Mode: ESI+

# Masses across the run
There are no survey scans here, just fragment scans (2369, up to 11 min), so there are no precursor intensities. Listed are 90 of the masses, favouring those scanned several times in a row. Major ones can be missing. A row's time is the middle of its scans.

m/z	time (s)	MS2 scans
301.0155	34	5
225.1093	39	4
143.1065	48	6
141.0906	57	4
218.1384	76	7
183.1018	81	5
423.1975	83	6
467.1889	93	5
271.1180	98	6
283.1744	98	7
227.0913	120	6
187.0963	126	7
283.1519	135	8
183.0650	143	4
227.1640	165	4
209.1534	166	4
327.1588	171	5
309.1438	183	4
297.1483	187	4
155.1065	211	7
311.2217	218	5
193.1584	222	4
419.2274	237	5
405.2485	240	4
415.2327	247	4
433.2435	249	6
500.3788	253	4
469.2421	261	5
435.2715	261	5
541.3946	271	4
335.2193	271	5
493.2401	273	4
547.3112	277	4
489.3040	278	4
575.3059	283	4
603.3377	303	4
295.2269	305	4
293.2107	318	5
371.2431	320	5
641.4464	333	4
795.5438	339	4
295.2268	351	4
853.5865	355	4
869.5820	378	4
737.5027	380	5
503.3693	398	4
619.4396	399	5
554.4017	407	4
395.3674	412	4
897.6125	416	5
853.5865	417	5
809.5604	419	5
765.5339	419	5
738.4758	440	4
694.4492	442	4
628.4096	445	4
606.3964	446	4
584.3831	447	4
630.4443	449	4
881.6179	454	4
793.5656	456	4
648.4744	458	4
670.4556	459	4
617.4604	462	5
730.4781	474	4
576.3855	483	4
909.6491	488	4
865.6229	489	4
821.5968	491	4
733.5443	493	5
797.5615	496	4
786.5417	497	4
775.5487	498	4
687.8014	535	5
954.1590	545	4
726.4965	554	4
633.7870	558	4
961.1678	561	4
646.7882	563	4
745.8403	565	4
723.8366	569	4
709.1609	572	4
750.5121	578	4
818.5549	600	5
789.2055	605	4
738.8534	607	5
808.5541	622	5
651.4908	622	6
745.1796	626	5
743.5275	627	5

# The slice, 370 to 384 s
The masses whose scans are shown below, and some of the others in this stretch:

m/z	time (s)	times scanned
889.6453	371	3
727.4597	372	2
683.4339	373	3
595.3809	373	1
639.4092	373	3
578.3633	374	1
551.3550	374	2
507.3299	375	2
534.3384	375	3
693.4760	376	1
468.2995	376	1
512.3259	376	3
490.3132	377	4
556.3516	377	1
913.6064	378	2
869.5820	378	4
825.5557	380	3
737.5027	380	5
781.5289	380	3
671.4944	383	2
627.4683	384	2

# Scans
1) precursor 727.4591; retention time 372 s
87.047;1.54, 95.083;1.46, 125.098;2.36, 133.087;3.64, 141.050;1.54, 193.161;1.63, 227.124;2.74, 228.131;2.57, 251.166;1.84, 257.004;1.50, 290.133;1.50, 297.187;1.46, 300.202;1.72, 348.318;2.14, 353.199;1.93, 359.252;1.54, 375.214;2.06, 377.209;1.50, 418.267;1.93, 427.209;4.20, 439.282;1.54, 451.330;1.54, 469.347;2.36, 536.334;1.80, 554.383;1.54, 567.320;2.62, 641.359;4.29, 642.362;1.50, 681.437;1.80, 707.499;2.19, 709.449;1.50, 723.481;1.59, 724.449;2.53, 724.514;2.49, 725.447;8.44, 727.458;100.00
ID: Ion formula probably C39H67O12+. A better scan would help confirm this.

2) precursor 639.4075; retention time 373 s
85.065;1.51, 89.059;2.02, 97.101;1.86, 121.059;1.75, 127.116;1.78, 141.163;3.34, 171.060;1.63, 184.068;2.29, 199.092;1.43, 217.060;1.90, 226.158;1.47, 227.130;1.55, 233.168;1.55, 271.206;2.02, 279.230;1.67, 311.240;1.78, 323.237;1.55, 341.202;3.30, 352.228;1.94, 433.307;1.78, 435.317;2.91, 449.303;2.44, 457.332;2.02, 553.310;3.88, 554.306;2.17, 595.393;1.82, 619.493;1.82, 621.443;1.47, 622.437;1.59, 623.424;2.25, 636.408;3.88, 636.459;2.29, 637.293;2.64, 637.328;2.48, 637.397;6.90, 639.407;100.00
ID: Ion formula probably C33H60NaO10+. A better scan would help confirm this.

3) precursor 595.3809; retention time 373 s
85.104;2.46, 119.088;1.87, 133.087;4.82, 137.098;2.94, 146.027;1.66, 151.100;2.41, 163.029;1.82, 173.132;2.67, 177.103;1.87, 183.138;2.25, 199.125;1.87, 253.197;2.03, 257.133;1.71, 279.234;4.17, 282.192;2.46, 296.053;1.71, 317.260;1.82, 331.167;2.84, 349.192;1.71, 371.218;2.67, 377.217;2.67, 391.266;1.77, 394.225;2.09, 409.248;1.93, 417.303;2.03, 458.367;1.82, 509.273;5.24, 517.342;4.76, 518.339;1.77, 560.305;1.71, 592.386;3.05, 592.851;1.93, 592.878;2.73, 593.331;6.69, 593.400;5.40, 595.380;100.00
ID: Ion formula probably C33H55O9+. A better scan would help confirm this.

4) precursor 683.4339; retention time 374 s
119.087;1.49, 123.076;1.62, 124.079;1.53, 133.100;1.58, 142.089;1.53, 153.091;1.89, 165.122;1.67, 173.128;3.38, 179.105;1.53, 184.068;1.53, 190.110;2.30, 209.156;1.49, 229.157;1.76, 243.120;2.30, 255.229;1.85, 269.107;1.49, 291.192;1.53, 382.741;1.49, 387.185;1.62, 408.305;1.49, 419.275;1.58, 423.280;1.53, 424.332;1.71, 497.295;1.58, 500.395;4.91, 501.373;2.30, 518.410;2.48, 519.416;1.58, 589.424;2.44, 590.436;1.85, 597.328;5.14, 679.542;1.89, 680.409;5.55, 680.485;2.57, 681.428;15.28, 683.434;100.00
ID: Ion formula probably C37H63O11+. A better scan would help confirm this.

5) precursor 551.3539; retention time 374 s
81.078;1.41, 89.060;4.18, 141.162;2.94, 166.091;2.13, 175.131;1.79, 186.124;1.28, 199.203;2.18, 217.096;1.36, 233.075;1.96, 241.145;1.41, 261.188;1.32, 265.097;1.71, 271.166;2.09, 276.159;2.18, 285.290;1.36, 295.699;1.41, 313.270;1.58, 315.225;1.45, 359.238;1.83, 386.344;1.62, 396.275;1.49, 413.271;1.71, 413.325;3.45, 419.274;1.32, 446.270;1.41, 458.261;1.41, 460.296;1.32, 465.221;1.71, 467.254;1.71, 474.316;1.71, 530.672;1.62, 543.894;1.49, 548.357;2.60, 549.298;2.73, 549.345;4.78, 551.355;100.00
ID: Ion formula probably C29H52NaO8+. Another ion of the same compound would help confirm this.

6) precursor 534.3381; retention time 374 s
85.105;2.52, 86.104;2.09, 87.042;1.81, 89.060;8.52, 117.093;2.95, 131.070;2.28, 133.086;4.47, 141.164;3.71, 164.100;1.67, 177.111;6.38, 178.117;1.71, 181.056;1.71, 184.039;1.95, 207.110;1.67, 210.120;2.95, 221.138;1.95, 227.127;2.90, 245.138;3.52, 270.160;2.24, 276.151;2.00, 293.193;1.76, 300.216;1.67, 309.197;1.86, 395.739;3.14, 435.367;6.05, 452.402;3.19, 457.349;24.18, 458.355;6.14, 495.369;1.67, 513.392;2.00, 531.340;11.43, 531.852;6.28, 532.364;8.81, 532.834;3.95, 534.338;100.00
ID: By mass alone: 141.164 C10H21+, 133.086 C6H13O3+, 131.070 C6H11O3+, 89.060 C4H9O2+. Possible markers: 133.086 (polyethylene glycol unit), 89.060 (polyethylene glycol unit).

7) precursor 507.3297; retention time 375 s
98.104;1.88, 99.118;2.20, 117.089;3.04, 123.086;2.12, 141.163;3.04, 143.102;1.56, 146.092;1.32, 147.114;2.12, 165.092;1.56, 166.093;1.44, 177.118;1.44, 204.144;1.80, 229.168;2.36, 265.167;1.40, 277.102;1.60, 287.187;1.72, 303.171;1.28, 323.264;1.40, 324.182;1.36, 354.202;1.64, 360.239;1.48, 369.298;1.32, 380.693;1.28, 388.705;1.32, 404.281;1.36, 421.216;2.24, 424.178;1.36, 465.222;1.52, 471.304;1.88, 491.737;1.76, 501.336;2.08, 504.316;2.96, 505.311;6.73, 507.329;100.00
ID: Ion formula probably C29H47O7+. A better scan would help confirm this.

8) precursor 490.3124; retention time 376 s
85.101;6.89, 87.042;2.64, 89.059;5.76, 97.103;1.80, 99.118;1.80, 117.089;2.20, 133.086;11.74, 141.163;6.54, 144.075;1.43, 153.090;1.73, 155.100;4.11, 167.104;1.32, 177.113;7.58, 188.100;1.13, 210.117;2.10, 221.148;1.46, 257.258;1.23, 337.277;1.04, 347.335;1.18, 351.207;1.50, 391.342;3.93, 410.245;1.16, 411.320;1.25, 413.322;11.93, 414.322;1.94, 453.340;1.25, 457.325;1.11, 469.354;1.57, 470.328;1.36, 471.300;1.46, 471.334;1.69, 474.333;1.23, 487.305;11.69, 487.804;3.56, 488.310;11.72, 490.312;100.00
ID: By mass alone: 133.086 C6H13O3+, 89.059 C4H9O2+, 85.101 C6H13+. Possible markers: 133.086 (polyethylene glycol unit), 89.059 (polyethylene glycol unit).

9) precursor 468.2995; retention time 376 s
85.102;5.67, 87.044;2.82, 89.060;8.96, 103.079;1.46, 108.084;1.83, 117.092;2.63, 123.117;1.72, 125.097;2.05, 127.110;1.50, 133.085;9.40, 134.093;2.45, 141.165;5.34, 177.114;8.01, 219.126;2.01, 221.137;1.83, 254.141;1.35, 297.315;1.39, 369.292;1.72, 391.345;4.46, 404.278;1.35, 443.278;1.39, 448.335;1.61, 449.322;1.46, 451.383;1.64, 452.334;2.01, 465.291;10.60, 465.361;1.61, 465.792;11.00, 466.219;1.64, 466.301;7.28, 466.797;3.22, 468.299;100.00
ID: By mass alone: 123.117 C9H15+, 89.060 C4H9O2+, 87.044 C4H7O2+, 85.102 C6H13+. Possible markers: 89.060 (polyethylene glycol unit).

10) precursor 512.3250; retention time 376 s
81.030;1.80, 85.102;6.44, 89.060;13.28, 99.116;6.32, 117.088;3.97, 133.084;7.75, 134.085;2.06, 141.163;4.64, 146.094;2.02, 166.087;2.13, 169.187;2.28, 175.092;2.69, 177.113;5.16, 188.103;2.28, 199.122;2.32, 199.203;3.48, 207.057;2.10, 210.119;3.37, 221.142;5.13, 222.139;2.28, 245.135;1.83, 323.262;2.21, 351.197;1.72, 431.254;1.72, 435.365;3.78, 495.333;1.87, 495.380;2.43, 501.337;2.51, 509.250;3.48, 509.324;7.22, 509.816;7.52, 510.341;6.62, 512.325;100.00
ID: By mass alone: 141.163 C10H21+, 89.060 C4H9O2+. Possible markers: 89.060 (polyethylene glycol unit).

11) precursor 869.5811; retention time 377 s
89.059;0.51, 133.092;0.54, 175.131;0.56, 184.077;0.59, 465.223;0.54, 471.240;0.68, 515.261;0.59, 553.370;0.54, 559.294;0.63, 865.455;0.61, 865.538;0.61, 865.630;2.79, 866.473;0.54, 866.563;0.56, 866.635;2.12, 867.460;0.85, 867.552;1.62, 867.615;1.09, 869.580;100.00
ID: Ion formula probably C42H86NaO16+. Another ion of the same compound would help confirm this.

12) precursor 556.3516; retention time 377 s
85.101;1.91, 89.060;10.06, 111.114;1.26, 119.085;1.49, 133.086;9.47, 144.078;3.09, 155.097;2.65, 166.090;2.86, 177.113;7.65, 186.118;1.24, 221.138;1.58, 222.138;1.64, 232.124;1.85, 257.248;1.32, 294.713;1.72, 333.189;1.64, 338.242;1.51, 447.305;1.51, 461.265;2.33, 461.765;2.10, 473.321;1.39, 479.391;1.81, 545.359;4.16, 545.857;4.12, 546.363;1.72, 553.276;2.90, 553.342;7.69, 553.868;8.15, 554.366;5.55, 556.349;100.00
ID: By mass alone: 133.086 C6H13O3+, 119.085 C9H11+, 89.060 C4H9O2+, 85.101 C6H13+. Possible markers: 133.086 (polyethylene glycol unit), 89.060 (polyethylene glycol unit).

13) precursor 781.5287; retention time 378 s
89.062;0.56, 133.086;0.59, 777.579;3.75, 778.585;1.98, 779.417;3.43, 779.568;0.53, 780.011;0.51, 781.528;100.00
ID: Ion formula probably C38H78NaO14+. Another ion of the same compound would help confirm this.

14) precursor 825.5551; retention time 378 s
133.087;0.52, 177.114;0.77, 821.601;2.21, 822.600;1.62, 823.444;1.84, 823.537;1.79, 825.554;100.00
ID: Ion formula probably C40H82NaO15+. Another ion of the same compound would help confirm this.

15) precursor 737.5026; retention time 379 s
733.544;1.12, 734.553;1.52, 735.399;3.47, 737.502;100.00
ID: Ion formula probably C36H74NaO13+. A better scan would help confirm this.

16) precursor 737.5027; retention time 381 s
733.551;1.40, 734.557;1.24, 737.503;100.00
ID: Ion formula probably C36H74NaO13+. A better scan would help confirm this.

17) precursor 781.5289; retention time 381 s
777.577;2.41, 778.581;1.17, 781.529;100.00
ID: Ion formula probably C38H78NaO14+. Another ion of the same compound would help confirm this.

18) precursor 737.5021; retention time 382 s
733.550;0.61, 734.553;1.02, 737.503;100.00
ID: Ion formula probably C36H74NaO13+. A better scan would help confirm this.

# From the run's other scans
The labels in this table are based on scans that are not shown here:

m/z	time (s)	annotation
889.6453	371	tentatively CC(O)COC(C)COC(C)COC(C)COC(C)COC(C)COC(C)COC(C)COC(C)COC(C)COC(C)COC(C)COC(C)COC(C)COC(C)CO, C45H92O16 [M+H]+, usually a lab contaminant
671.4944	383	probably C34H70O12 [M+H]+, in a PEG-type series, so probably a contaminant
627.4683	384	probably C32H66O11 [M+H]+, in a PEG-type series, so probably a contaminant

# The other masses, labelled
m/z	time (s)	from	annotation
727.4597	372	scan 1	tentatively C39H67O12+, in a PEG-type series, so probably a contaminant
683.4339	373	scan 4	tentatively C37H63O11+, in a PEG-type series, so probably a contaminant
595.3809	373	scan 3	tentatively C33H55O9+, in a PEG-type series, so probably a contaminant
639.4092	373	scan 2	tentatively C33H60NaO10+, in a PEG-type series, so probably a contaminant
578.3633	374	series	likely a PEG-type polymer or detergent, one of a series 44.026 Da apart in neutral mass
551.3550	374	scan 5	tentatively C29H52NaO8+, in a PEG-type series, so probably a contaminant
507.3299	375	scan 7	tentatively C29H47O7+, in a PEG-type series, so probably a contaminant
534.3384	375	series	likely a PEG-type polymer or detergent, one of a series 44.026 Da apart in neutral mass
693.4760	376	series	likely a PEG-type polymer or detergent, one of a series 44.026 Da apart in neutral mass
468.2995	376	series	likely a PEG-type polymer or detergent, one of a series 44.026 Da apart in neutral mass
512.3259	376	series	likely a PEG-type polymer or detergent, one of a series 44.026 Da apart in neutral mass
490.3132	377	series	likely a PEG-type polymer or detergent, one of a series 44.026 Da apart in neutral mass
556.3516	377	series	likely a PEG-type polymer or detergent, one of a series 44.026 Da apart in neutral mass
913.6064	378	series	likely a PEG-type polymer or detergent, one of a series 44.026 Da apart in neutral mass
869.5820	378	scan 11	tentatively C42H86NaO16+, in a PEG-type series, so probably a contaminant
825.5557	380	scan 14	tentatively C40H82NaO15+, in a PEG-type series, so probably a contaminant
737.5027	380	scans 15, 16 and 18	tentatively C36H74NaO13+, in a PEG-type series, so probably a contaminant
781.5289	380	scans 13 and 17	tentatively C38H78NaO14+, in a PEG-type series, so probably a contaminant